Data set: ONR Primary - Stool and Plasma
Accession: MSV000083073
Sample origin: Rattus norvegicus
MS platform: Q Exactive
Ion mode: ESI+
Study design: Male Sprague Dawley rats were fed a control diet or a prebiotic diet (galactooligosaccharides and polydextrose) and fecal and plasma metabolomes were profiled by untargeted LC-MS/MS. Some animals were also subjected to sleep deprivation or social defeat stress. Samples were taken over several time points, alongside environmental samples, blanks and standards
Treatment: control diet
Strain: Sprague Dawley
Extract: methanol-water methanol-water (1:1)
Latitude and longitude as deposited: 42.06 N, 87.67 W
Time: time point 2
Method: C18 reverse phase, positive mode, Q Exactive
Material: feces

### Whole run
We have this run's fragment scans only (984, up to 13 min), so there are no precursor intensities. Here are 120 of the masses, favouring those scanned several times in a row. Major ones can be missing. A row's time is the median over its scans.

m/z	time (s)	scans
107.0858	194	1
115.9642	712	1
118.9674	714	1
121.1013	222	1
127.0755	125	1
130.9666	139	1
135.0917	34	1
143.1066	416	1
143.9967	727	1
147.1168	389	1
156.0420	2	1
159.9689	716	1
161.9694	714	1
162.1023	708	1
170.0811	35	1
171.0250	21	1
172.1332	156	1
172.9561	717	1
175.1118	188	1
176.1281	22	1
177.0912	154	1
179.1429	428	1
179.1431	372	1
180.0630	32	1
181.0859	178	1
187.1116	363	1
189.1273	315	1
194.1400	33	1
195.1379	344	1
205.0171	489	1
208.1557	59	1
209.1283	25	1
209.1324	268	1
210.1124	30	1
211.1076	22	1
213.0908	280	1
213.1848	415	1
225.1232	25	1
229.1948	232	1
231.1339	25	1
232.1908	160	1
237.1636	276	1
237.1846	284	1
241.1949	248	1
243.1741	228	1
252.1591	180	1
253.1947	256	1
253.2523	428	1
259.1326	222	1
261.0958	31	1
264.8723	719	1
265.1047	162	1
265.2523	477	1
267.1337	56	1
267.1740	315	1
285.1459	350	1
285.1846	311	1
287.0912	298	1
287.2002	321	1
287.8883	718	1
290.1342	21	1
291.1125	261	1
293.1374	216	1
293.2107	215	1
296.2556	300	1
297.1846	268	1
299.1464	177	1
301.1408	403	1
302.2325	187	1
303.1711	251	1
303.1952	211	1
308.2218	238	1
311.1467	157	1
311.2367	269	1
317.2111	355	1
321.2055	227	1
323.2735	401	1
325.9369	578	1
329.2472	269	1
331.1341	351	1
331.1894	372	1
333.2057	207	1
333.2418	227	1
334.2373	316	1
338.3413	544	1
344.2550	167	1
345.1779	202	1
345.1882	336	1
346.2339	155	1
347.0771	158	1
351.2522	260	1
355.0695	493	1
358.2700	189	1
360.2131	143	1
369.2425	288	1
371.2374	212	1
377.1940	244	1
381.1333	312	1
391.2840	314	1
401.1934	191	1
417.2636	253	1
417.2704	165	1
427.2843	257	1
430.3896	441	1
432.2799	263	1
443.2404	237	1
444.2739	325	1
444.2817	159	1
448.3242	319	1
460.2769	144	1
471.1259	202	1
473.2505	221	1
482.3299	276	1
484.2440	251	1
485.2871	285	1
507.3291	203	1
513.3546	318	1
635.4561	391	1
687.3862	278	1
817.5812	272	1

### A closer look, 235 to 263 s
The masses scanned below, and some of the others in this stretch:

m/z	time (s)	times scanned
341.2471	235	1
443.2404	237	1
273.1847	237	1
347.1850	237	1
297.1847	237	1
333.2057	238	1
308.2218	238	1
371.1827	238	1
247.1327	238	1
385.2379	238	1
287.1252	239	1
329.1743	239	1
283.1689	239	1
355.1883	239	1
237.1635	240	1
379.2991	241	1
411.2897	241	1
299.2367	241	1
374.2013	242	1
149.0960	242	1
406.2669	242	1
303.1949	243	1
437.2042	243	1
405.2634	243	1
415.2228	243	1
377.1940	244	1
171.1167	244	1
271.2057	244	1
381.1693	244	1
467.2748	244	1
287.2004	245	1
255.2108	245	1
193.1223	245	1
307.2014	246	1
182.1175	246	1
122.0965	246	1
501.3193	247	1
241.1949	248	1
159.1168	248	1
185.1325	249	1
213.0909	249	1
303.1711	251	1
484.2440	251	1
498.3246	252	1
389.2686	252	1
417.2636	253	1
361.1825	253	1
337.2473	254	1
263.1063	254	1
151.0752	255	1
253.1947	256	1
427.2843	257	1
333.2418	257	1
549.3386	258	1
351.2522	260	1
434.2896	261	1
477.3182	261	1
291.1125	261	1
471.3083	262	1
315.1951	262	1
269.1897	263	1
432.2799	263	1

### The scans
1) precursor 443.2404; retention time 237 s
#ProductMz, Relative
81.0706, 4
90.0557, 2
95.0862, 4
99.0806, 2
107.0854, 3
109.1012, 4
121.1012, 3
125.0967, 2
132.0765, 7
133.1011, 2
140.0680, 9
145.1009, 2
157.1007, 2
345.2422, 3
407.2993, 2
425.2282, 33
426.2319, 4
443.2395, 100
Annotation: Likely formula C24H36O6 ([M+Na]+, ion C24H36NaO6+).

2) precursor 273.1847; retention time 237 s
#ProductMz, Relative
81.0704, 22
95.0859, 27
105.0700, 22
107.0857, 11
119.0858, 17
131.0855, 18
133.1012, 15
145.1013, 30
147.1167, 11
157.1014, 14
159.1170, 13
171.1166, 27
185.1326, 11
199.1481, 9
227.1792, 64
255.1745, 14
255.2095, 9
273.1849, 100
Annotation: The ion is C18H25O2+. (p = 1.00).
Peak formulas, by exact mass:
  81.0704: C6H9+ (loss of C12H16O2)
  95.0859: C7H11+ (loss of C11H14O2)
  105.0700: C8H9+ (loss of C10H16O2)
  107.0857: C8H11+ (loss of C10H14O2)
  119.0858: C9H11+ (loss of C9H14O2)
  131.0855: C10H11+ (loss of C8H14O2)
  133.1012: C10H13+ (loss of C8H12O2)
  145.1013: C11H13+ (loss of C7H12O2)
  147.1167: C11H15+ (loss of C7H10O2)
  157.1014: C12H13+ (loss of C6H12O2)
  159.1170: C12H15+ (loss of C6H10O2)
  171.1166: C13H15+ (loss of C5H10O2)
  185.1326: C14H17+ (loss of C4H8O2)
  199.1481: C15H19+ (loss of C3H6O2)
  227.1792: C17H23+ (loss of CH2O2)
  255.1745: C18H23O+ (loss of H2O)
  273.1849: precursor
Ranked candidates for C18H24O2 [M+H]+:
  C=C1CCC2C(=CCCC)C(=O)OC2C2C(=C)CCC12, p=0.08
  C=C1CCCC2(C)CC3OC(=O)C4(CC45CC5)C3CC12, p=0.07
  C=C1CC23CC1CCC2C12CCCC(C)(C(=O)O1)C2C3 (in silico), p=0.04
  something else, p=0.81

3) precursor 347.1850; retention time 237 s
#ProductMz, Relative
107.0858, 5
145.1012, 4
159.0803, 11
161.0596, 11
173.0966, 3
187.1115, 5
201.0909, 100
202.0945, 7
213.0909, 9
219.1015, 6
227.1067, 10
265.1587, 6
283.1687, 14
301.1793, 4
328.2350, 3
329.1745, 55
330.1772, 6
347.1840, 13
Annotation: The ion is C20H27O5+. (p = 1.00). Class: Prenol lipids.
Peak formulas, by exact mass:
  107.0858: C8H11+
  145.1012: C11H13+
  159.0803: C11H11O+ (loss of C9H16O4)
  161.0596: C10H9O2+ (loss of C10H18O3)
  187.1115: C13H15O+ (loss of C7H12O4)
  201.0909: C13H13O2+ (loss of C7H14O3)
  213.0909: C14H13O2+ (loss of C6H14O3)
  219.1015: C13H15O3+ (loss of C7H12O2)
  227.1067: C15H15O2+ (loss of C5H12O3)
  265.1587: C19H21O+
  283.1687: C19H23O2+ (loss of CH2O2 + H2O)
  329.1745: C20H25O4+ (loss of H2O)
  347.1840: precursor

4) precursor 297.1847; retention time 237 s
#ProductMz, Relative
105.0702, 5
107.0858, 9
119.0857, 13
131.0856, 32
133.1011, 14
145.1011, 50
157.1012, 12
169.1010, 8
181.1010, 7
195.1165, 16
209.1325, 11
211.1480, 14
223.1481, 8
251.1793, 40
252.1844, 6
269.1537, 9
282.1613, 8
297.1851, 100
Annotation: The ion is C20H25O2+. (p = 1.00).
Peak formulas, by exact mass:
  105.0702: C8H9+ (loss of C12H16O2)
  107.0858: C8H11+ (loss of C12H14O2)
  119.0857: C9H11+ (loss of C11H14O2)
  131.0856: C10H11+ (loss of C10H14O2)
  133.1011: C10H13+ (loss of C10H12O2)
  145.1011: C11H13+ (loss of C9H12O2)
  157.1012: C12H13+ (loss of C8H12O2)
  169.1010: C13H13+ (loss of C7H12O2)
  181.1010: C14H13+ (loss of C6H12O2)
  195.1165: C15H15+ (loss of C5H10O2)
  209.1325: C16H17+ (loss of C4H8O2)
  211.1480: C16H19+ (loss of C4H6O2)
  223.1481: C17H19+ (loss of C3H6O2)
  251.1793: C19H23+ (loss of CH2O2)
  269.1537: C18H21O2+ (loss of C2H4)
  282.1613: C19H22O2+•
  297.1851: precursor

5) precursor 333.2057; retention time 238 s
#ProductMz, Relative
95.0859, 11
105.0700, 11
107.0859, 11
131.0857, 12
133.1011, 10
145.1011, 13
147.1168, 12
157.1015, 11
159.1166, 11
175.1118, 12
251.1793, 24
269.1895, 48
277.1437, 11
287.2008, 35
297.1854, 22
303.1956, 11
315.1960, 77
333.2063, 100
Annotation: The ion is C20H29O4+. (p = 1.00).
Peak formulas, by exact mass:
  95.0859: C7H11+
  105.0700: C8H9+
  107.0859: C8H11+
  131.0857: C10H11+
  133.1011: C10H13+
  145.1011: C11H13+ (loss of C9H16O4)
  147.1168: C11H15+ (loss of C9H14O4)
  157.1015: C12H13+ (loss of C8H16O4)
  159.1166: C12H15+ (loss of C8H14O4)
  175.1118: C12H15O+ (loss of C8H14O3)
  251.1793: C19H23+
  269.1895: C19H25O+ (loss of CH2O2 + H2O)
  277.1437: C16H21O4+ (loss of C4H8)
  287.2008: C19H27O2+ (loss of CH2O2)
  297.1854: C20H25O2+ (loss of 2 H2O)
  303.1956: C19H27O3+ (loss of CH2O)
  315.1960: C20H27O3+ (loss of H2O)
  333.2063: precursor

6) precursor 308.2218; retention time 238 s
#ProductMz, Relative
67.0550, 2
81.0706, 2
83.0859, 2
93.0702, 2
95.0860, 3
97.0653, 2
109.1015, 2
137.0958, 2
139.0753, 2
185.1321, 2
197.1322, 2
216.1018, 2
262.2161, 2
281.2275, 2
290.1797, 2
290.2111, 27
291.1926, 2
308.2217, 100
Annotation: The ion is C18H30NO3+. This scan alone may not settle the call. (p = 0.97).
Peak formulas, by exact mass:
  67.0550: C5H7+
  81.0706: C6H9+
  83.0859: C6H11+
  93.0702: C7H9+
  95.0860: C7H11+
  97.0653: C6H9O+
  109.1015: C8H13+ (loss of C10H17NO3)
  137.0958: C9H13O+ (loss of C9H17NO2)
  139.0753: C8H11O2+ (loss of C10H19NO)
  197.1322: C15H17+
  262.2161: C17H28NO+ (loss of CH2O2)
  290.2111: C18H28NO2+ (loss of H2O)
  308.2217: precursor
Ranked candidates for C18H29NO3 [M+H]+:
  CC12CCC(O)C=C1CC(O)C1C2NCC2(C)C(O)CCC12, p=0.09
  CC12CCC(O)CC1=CC(O)C1C2NCC2(C)C(O)CCC12, p=0.05
  something else, p=0.86

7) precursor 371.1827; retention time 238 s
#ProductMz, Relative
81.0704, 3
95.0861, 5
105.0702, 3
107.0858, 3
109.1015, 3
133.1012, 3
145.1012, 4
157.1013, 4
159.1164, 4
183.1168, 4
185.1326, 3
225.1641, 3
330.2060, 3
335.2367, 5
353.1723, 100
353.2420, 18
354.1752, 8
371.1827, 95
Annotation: Likely formula C20H28O5 ([M+Na]+, ion C20H28NaO5+). (p = 0.92).
Peak formulas, by exact mass:
  95.0861: C7H11+
  145.1012: C11H13+
  157.1013: C12H13+
  353.1723: C20H26NaO4+ (loss of H2O)
  371.1827: precursor

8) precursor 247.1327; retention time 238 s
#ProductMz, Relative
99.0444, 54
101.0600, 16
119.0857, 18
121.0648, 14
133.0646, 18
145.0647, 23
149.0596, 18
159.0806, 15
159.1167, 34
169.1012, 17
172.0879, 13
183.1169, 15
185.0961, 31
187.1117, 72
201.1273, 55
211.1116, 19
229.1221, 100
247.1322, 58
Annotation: The ion is C15H19O3+. (p = 1.00).
Peak formulas, by exact mass:
  99.0444: C5H7O2+ (loss of C10H12O)
  101.0600: C5H9O2+ (loss of C10H10O)
  119.0857: C9H11+ (loss of C6H8O3)
  121.0648: C8H9O+ (loss of C7H10O2)
  133.0646: C9H9O+ (loss of C6H10O2)
  145.0647: C10H9O+ (loss of C5H10O2)
  149.0596: C9H9O2+ (loss of C6H10O)
  159.0806: C11H11O+ (loss of C4H8O2)
  159.1167: C12H15+ (loss of C3H4O3)
  169.1012: C13H13+ (loss of C2H6O3)
  172.0879: C12H12O+•
  183.1169: C14H15+ (loss of CH2O2 + H2O)
  185.0961: C13H13O+ (loss of C2H6O2)
  187.1117: C13H15O+ (loss of C2H4O2)
  201.1273: C14H17O+ (loss of CH2O2)
  211.1116: C15H15O+ (loss of 2 H2O)
  229.1221: C15H17O2+ (loss of H2O)
  247.1322: precursor

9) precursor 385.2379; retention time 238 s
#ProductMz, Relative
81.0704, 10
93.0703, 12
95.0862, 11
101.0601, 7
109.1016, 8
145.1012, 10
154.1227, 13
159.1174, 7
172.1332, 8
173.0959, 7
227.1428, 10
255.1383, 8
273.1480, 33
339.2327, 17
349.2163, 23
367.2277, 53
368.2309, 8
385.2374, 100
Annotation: The ion is C24H33O4+. (p = 1.00). Class: Steroids and steroid derivatives.
Peak formulas, by exact mass:
  81.0704: C6H9+
  93.0703: C7H9+
  95.0862: C7H11+
  101.0601: C5H9O2+
  109.1016: C8H13+
  145.1012: C11H13+
  159.1174: C12H15+
  173.0959: C12H13O+
  227.1428: C16H19O+ (loss of C8H14O3)
  255.1383: C17H19O2+ (loss of C7H14O2)
  273.1480: C17H21O3+ (loss of C7H12O)
  339.2327: C23H31O2+ (loss of CH2O2)
  349.2163: C24H29O2+ (loss of 2 H2O)
  367.2277: C24H31O3+ (loss of H2O)
  385.2374: precursor

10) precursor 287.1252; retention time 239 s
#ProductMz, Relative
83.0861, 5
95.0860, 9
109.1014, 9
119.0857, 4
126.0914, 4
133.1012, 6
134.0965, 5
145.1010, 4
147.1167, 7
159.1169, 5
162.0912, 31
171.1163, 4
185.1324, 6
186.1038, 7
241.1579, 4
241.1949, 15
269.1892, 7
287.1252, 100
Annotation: Likely formula C15H20O4 ([M+Na]+, ion C15H20NaO4+). (p = 0.75).
Peak formulas, by exact mass:
  83.0861: C6H11+
  95.0860: C7H11+ (loss of C8H9NaO4)
  109.1014: C8H13+ (loss of C7H7NaO4)
  119.0857: C9H11+ (loss of C6H9NaO4)
  133.1012: C10H13+ (loss of C5H7NaO4)
  145.1010: C11H13+ (loss of C4H7NaO4)
  147.1167: C11H15+ (loss of C4H5NaO4)
  159.1169: C12H15+ (loss of C3H5NaO4)
  171.1163: C13H15+ (loss of C2H5NaO4)
  185.1324: C14H17+ (loss of CH3NaO4)
  186.1038: C13H14O+•
  287.1252: precursor

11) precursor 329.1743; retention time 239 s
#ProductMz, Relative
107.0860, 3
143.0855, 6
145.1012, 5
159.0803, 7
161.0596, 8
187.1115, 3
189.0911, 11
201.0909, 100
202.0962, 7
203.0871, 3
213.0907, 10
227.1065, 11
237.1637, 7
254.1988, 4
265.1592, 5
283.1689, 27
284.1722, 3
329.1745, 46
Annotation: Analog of 1,4a-dimethyl-9-oxo-7-propan-2-yl-3,4,10,10a-tetrahydro-2H-phenanthrene-1-carboxylic acid (CC(C)c1ccc2c(c1)C(=O)CC1C(C)(C(=O)O)CCCC21C); mass difference +13.9793, +O -H2. (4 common, 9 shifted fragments) Ion C20H25O4+, neutral C20H24O4. Treat the relationship as a lead only.
Peak formulas, by exact mass:
  107.0860: C8H11+
  161.0596: C10H9O2+ (loss of C10H16O2)
  187.1115: C13H15O+ (loss of C7H10O3)
  201.0909: C13H13O2+ (loss of C7H12O2)
  213.0907: C14H13O2+ (loss of C6H12O2)
  227.1065: C15H15O2+ (loss of C5H10O2)
  265.1592: C19H21O+ (loss of CH2O2 + H2O)
  283.1689: C19H23O2+ (loss of CH2O2)
  329.1745: precursor

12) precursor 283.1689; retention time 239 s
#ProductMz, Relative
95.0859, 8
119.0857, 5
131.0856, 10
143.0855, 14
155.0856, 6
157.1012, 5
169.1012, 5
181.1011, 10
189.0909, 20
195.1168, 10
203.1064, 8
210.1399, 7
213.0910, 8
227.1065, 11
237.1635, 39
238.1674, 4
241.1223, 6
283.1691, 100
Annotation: The ion is C19H23O2+. May be an in-source fragment. (p = 0.90).
Peak formulas, by exact mass:
  95.0859: C7H11+ (loss of C12H12O2)
  119.0857: C9H11+ (loss of C10H12O2)
  131.0856: C10H11+ (loss of C9H12O2)
  143.0855: C11H11+ (loss of C8H12O2)
  155.0856: C12H11+ (loss of C7H12O2)
  157.1012: C12H13+ (loss of C7H10O2)
  169.1012: C13H13+ (loss of C6H10O2)
  181.1011: C14H13+ (loss of C5H10O2)
  189.0909: C12H13O2+ (loss of C7H10)
  195.1168: C15H15+ (loss of C4H8O2)
  203.1064: C13H15O2+ (loss of C6H8)
  210.1399: C16H18+•
  213.0910: C14H13O2+ (loss of C5H10)
  227.1065: C15H15O2+ (loss of C4H8)
  237.1635: C18H21+ (loss of CH2O2)
  241.1223: C16H17O2+ (loss of C3H6)
  283.1691: precursor

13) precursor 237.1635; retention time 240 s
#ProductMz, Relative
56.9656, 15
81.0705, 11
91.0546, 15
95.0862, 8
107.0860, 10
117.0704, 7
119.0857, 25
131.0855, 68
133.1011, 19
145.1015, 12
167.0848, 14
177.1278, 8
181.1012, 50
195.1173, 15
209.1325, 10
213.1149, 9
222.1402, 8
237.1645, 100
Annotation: The ion is C18H21+. May be an in-source fragment. (p = 0.97).
Peak formulas, by exact mass:
  81.0705: C6H9+ (loss of C12H12)
  91.0546: C7H7+ (loss of C11H14)
  95.0862: C7H11+ (loss of C11H10)
  107.0860: C8H11+ (loss of C10H10)
  117.0704: C9H9+ (loss of C9H12)
  119.0857: C9H11+ (loss of C9H10)
  131.0855: C10H11+ (loss of C8H10)
  133.1011: C10H13+ (loss of C8H8)
  145.1015: C11H13+ (loss of C7H8)
  167.0848: C13H11+ (loss of C5H10)
  181.1012: C14H13+ (loss of C4H8)
  195.1173: C15H15+ (loss of C3H6)
  209.1325: C16H17+ (loss of C2H4)
  222.1402: C17H18+•
  237.1645: precursor

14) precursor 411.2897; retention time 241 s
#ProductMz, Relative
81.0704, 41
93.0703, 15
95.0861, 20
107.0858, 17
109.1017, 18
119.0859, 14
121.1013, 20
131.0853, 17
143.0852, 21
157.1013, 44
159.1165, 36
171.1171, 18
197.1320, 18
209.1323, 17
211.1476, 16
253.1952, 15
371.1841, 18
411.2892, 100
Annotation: Likely formula C27H42O5 ([M+H-2H2O]+, ion C27H39O3+). (p = 0.78). Class: Steroids and steroid derivatives.
Peak formulas, by exact mass:
  81.0704: C6H9+
  93.0703: C7H9+
  95.0861: C7H11+
  107.0858: C8H11+
  109.1017: C8H13+
  119.0859: C9H11+
  121.1013: C9H13+
  131.0853: C10H11+
  143.0852: C11H11+
  157.1013: C12H13+
  159.1165: C12H15+
  171.1171: C13H15+
  197.1320: C15H17+
  209.1323: C16H17+
  211.1476: C16H19+
  253.1952: C19H25+ (loss of C8H14O3)
  411.2892: precursor

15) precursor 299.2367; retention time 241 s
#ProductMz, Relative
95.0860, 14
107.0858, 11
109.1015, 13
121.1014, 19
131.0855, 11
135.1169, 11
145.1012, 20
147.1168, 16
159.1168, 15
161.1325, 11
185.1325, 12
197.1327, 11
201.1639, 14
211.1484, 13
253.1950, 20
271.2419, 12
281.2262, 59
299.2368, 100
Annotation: The ion is C21H31O+. (p = 1.00). Class: Steroids and steroid derivatives.
Peak formulas, by exact mass:
  95.0860: C7H11+
  107.0858: C8H11+ (loss of C13H20O)
  109.1015: C8H13+ (loss of C13H18O)
  121.1014: C9H13+ (loss of C12H18O)
  131.0855: C10H11+ (loss of C11H20O)
  135.1169: C10H15+ (loss of C11H16O)
  145.1012: C11H13+ (loss of C10H18O)
  147.1168: C11H15+ (loss of C10H16O)
  159.1168: C12H15+ (loss of C9H16O)
  161.1325: C12H17+ (loss of C9H14O)
  185.1325: C14H17+ (loss of C7H14O)
  197.1327: C15H17+ (loss of C6H14O)
  201.1639: C15H21+ (loss of C6H10O)
  211.1484: C16H19+ (loss of C5H12O)
  253.1950: C19H25+ (loss of C2H6O)
  271.2419: C20H31+ (loss of CO)
  281.2262: C21H29+ (loss of H2O)
  299.2368: precursor
Ranked candidates for C21H32O2 [M+H-H2O]+:
  5beta-pregnan-3,20-dione, CC(=O)C1CCC2C3CCC4CC(=O)CCC4(C)C3CCC12C, p=0.24
  C=C1CCC2C3CCC4CC(C)(O)CCC4(C=O)C3CCC12C, p=0.04
  something else, p=0.72

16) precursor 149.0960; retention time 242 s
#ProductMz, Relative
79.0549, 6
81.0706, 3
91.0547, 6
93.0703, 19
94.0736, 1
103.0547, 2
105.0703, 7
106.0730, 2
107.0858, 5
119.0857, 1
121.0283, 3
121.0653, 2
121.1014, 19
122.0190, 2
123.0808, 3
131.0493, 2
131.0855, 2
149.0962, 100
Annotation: The ion is C10H13O+. (p = 1.00).
Peak formulas, by exact mass:
  79.0549: C6H7+ (loss of C4H6O)
  81.0706: C6H9+ (loss of C4H4O)
  91.0547: C7H7+ (loss of C3H6O)
  93.0703: C7H9+ (loss of C3H4O)
  103.0547: C8H7+ (loss of C2H6O)
  105.0703: C8H9+ (loss of C2H4O)
  107.0858: C8H11+ (loss of C2H2O)
  119.0857: C9H11+ (loss of CH2O)
  121.0653: C8H9O+ (loss of C2H4)
  121.1014: C9H13+ (loss of CO)
  123.0808: C8H11O+ (loss of C2H2)
  131.0855: C10H11+ (loss of H2O)
  149.0962: precursor

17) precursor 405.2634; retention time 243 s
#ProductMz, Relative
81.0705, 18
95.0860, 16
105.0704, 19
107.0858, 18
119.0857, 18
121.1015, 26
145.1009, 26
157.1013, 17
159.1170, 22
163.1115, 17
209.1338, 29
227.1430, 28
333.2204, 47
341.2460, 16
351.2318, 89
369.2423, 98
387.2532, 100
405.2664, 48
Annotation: Likely formula C24H36O5 ([M+H]+, ion C24H37O5+). (p = 0.83). Class: Steroids and steroid derivatives.
Peak formulas, by exact mass:
  81.0705: C6H9+
  95.0860: C7H11+
  105.0704: C8H9+
  107.0858: C8H11+
  119.0857: C9H11+
  121.1015: C9H13+
  145.1009: C11H13+
  157.1013: C12H13+
  159.1170: C12H15+
  163.1115: C11H15O+
  209.1338: C16H17+
  227.1430: C16H19O+ (loss of C8H18O4)
  351.2318: C24H31O2+ (loss of 3 H2O)
  369.2423: C24H33O3+ (loss of 2 H2O)
  387.2532: C24H35O4+ (loss of H2O)
  405.2664: precursor
Ranked candidates for C24H36O5 [M+H]+:
  12alpha-hydroxy-3,7-diketocholanic acid, CC(CCC(=O)O)C1CCC2C3C(=O)CC4CC(=O)CCC4(C)C3CC(O)C12C, p=0.15
  3alpha,12alpha-Dihydroxy-6-oxo-5beta-chol-7-en-24-oic Acid, CC(CCC(=O)O)C1CCC2C3=CC(=O)C4CC(O)CCC4(C)C3CC(O)C21C, p=0.09
  6,7-diketolithocholic acid, CC(CCC(=O)O)C1CCC2C3C(=O)C(=O)C4CC(O)CCC4(C)C3CCC12C, p=0.04
  3alpha-Hydroxy-1,7-dioxo-5beta-cholan-24-oic Acid, CC(CCC(=O)O)C1CCC2C3C(=O)CC4CC(O)CC(=O)C4(C)C3CCC12C, p=0.04
  2beta,3beta-Dihydroxy-6-oxo-5alpha-chol-7-en-24-oic acid, CC(CCC(=O)O)C1CCC2C3=CC(=O)C4CC(O)C(O)CC4(C)C3CCC21C, p=0.03
  something else, p=0.65

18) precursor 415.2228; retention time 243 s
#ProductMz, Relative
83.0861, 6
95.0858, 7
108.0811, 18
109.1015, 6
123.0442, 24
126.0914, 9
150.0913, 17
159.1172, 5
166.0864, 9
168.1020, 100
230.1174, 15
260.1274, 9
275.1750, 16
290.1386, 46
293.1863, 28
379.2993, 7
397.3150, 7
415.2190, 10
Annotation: Best ion formula, uncertain: C23H31N2O5+. (p = 0.50).
Peak formulas, by exact mass:
  83.0861: C6H11+
  95.0858: C7H11+
  108.0811: C7H10N+
  109.1015: C8H13+
  123.0442: C7H7O2+
  126.0914: C7H12NO+
  150.0913: C9H12NO+
  159.1172: C12H15+
  166.0864: C9H12NO2+
  168.1020: C9H14NO2+
  230.1174: C14H16NO2+ (loss of C9H15NO3)
  275.1750: C16H23N2O2+ (loss of C7H8O3)
  290.1386: C16H20NO4+ (loss of C7H11NO)
  293.1863: C16H25N2O3+ (loss of C7H6O2)
  415.2190: precursor

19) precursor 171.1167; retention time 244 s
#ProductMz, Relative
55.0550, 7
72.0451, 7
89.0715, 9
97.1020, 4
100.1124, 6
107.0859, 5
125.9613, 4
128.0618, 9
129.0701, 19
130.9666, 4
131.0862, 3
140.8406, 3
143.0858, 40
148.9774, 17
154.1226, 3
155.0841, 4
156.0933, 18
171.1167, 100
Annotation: The ion is C13H15+. (p = 0.95).
Peak formulas, by exact mass:
  55.0550: C4H7+ (loss of C9H8)
  107.0859: C8H11+ (loss of C5H4)
  128.0618: C10H8+•
  129.0701: C10H9+ (loss of C3H6)
  131.0862: C10H11+ (loss of C3H4)
  143.0858: C11H11+ (loss of C2H4)
  156.0933: C12H12+•
  171.1167: precursor

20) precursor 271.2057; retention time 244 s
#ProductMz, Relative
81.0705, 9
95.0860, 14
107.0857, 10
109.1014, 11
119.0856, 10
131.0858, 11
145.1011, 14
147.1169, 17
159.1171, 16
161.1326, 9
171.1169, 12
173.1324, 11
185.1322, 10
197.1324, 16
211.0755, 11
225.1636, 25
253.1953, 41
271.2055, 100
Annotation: The ion is C19H27O+. (p = 1.00).
Peak formulas, by exact mass:
  81.0705: C6H9+ (loss of C13H18O)
  95.0860: C7H11+ (loss of C12H16O)
  107.0857: C8H11+ (loss of C11H16O)
  109.1014: C8H13+ (loss of C11H14O)
  119.0856: C9H11+ (loss of C10H16O)
  131.0858: C10H11+ (loss of C9H16O)
  145.1011: C11H13+ (loss of C8H14O)
  147.1169: C11H15+ (loss of C8H12O)
  159.1171: C12H15+ (loss of C7H12O)
  161.1326: C12H17+ (loss of C7H10O)
  171.1169: C13H15+ (loss of C6H12O)
  173.1324: C13H17+ (loss of C6H10O)
  185.1322: C14H17+ (loss of C5H10O)
  197.1324: C15H17+ (loss of C4H10O)
  225.1636: C17H21+ (loss of C2H6O)
  253.1953: C19H25+ (loss of H2O)
  271.2055: precursor

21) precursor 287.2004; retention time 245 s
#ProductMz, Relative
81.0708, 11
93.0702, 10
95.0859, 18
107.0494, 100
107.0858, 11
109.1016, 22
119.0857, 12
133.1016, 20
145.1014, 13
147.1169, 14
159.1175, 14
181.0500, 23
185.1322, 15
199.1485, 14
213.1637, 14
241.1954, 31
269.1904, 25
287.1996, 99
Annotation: The ion is C19H27O2+. (p = 1.00).
Peak formulas, by exact mass:
  81.0708: C6H9+
  93.0702: C7H9+ (loss of C12H18O2)
  95.0859: C7H11+ (loss of C12H16O2)
  107.0494: C7H7O+ (loss of C12H20O)
  107.0858: C8H11+ (loss of C11H16O2)
  109.1016: C8H13+ (loss of C11H14O2)
  119.0857: C9H11+ (loss of C10H16O2)
  133.1016: C10H13+ (loss of C9H14O2)
  145.1014: C11H13+ (loss of C8H14O2)
  147.1169: C11H15+ (loss of C8H12O2)
  159.1175: C12H15+ (loss of C7H12O2)
  185.1322: C14H17+ (loss of C5H10O2)
  199.1485: C15H19+ (loss of C4H8O2)
  213.1637: C16H21+ (loss of C3H6O2)
  241.1954: C18H25+ (loss of CH2O2)
  269.1904: C19H25O+ (loss of H2O)
  287.1996: precursor

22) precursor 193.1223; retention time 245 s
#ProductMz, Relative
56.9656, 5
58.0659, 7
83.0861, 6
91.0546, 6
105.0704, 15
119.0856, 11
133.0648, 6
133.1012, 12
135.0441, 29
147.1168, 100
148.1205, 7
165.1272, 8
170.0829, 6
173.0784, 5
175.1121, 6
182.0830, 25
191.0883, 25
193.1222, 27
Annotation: The ion is C12H17O2+. (p = 1.00).
Peak formulas, by exact mass:
  83.0861: C6H11+ (loss of C6H6O2)
  91.0546: C7H7+ (loss of C5H10O2)
  105.0704: C8H9+ (loss of C4H8O2)
  119.0856: C9H11+ (loss of C3H6O2)
  133.0648: C9H9O+ (loss of C3H8O)
  133.1012: C10H13+ (loss of C2H4O2)
  135.0441: C8H7O2+ (loss of C4H10)
  147.1168: C11H15+ (loss of CH2O2)
  165.1272: C11H17O+ (loss of CO)
  175.1121: C12H15O+ (loss of H2O)
  193.1222: precursor

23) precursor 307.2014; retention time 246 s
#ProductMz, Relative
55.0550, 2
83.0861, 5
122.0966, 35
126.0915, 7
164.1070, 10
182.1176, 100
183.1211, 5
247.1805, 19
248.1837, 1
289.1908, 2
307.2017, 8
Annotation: Best ion formula, uncertain: C17H27N2O3+. (p = 0.51).
Peak formulas, by exact mass:
  83.0861: C6H11+
  122.0966: C8H12N+ (loss of C9H15NO3)
  126.0915: C7H12NO+ (loss of C10H15NO2)
  164.1070: C10H14NO+ (loss of C7H13NO2)
  182.1176: C10H16NO2+ (loss of C7H11NO)
  247.1805: C15H23N2O+ (loss of C2H4O2)
  307.2017: precursor

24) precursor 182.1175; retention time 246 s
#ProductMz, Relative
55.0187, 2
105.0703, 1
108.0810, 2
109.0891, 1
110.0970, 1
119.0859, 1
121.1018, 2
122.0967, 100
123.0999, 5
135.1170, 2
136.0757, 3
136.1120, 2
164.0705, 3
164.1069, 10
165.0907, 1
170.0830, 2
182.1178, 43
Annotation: The ion is C10H16NO2+. (p = 1.00).
Peak formulas, by exact mass:
  122.0967: C8H12N+ (loss of C2H4O2)
  164.1069: C10H14NO+ (loss of H2O)
  182.1178: precursor

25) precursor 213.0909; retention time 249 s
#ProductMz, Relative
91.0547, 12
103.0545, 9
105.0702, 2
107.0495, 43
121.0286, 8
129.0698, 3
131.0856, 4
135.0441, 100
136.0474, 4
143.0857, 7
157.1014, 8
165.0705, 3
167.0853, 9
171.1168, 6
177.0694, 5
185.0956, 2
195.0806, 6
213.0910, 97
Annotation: Tentatively Pinosylvin, Oc1cc(O)cc(C=Cc2ccccc2)c1 (C14H12O2, [M+H]+). (p = 0.61). Class: Stilbenes.
Peak formulas, by exact mass:
  91.0547: C7H7+ (loss of C7H6O2)
  103.0545: C8H7+ (loss of C6H6O2)
  107.0495: C7H7O+ (loss of C7H6O)
  121.0286: C7H5O2+ (loss of C7H8)
  131.0856: C10H11+ (loss of C4H2O2)
  135.0441: C8H7O2+ (loss of C6H6)
  143.0857: C11H11+ (loss of C3H2O2)
  157.1014: C12H13+ (loss of C2O2)
  167.0853: C13H11+ (loss of CH2O2)
  177.0694: C14H9+ (loss of 2 H2O)
  195.0806: C14H11O+ (loss of H2O)
  213.0910: precursor
Ranked candidates for C14H12O2 [M+H]+:
  Pinosylvin, Oc1cc(O)cc(C=Cc2ccccc2)c1, p=0.61
  2-phenyl-2,3-dihydro-1-benzofuran-4-ol, Oc1cccc2c1CC(c1ccccc1)O2, p=0.04
  something else, p=0.35

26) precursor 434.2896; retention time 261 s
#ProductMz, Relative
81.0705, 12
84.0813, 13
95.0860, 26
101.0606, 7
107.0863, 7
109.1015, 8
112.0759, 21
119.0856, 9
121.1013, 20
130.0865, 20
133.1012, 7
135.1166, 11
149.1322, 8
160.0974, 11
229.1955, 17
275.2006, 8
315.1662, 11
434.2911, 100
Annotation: Likely formula C25H39NO5 ([M+H]+, ion C25H40NO5+). (p = 0.75).
Peak formulas, by exact mass:
  81.0705: C6H9+
  84.0813: C5H10N+
  95.0860: C7H11+
  101.0606: C5H9O2+
  107.0863: C8H11+
  109.1015: C8H13+
  112.0759: C6H10NO+
  119.0856: C9H11+
  121.1013: C9H13+
  130.0865: C6H12NO2+
  133.1012: C10H13+
  135.1166: C10H15+
  149.1322: C11H17+
  160.0974: C7H14NO3+
  229.1955: C17H25+
  275.2006: C18H27O2+ (loss of C7H13NO3)
  434.2911: precursor

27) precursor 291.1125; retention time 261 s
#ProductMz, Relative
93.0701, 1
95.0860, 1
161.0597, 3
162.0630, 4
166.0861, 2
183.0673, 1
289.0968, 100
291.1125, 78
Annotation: Level 4: C18H14N2O2 | [M+H]+.

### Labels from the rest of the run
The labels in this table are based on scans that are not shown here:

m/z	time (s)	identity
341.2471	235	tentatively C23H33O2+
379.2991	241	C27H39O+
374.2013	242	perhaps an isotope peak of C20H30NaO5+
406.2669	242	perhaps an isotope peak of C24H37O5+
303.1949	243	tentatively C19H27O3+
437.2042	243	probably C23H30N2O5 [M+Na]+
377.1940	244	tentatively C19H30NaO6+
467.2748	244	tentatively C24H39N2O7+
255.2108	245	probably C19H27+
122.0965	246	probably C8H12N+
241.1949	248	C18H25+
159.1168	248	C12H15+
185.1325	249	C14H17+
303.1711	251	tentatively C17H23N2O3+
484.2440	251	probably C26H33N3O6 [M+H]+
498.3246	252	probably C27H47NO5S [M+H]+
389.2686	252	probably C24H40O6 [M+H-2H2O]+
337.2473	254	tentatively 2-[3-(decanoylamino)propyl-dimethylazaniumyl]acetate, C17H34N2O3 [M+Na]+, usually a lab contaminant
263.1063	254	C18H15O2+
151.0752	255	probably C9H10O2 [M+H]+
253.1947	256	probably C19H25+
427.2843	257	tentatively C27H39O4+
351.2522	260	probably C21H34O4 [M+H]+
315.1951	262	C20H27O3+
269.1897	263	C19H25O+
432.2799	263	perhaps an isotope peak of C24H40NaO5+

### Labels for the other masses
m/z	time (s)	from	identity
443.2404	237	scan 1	probably C24H36O6 [M+Na]+
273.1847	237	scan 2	C18H25O2+
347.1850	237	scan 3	C20H27O5+
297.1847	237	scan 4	C20H25O2+
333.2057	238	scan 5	C20H29O4+
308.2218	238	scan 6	probably C18H30NO3+
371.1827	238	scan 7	probably C20H28O5 [M+Na]+
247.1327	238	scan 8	C15H19O3+
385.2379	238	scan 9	C24H33O4+
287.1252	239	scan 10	probably C15H20O4 [M+Na]+
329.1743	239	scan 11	C20H25O4+
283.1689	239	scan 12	C19H23O2+
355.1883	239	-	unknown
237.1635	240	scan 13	C18H21+
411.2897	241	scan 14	probably C27H42O5 [M+H-2H2O]+
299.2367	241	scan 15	C21H31O+
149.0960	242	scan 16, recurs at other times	C10H13O+ (perhaps background, or a peak's tail)
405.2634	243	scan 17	probably C24H36O5 [M+H]+
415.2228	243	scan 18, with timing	probably [M+H]+ of the molecule that gives 437.2042 (C23H30N2O5)
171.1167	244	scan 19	C13H15+
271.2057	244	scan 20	C19H27O+
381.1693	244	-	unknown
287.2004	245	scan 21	C19H27O2+
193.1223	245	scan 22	C12H17O2+
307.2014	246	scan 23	tentatively C17H27N2O3+
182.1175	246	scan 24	C10H16NO2+
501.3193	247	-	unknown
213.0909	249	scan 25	tentatively Pinosylvin, C14H12O2 [M+H]+
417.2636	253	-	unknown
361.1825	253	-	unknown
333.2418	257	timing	probably [M+H-H2O]+ of the molecule that gives 351.2522 (C21H34O4)
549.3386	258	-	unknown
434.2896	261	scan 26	probably C25H39NO5 [M+H]+
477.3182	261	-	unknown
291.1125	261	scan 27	probably C18H14N2O2 [M+H]+
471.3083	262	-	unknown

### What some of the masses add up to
- At 243 s, 2 masses probably come from one molecule, C23H30N2O5: 437.2042 [M+Na]+ and 415.2228 [M+H]+.
- At 260 s, 2 masses probably come from one molecule, C21H34O4: 351.2522 [M+H]+ and 333.2418 [M+H-H2O]+.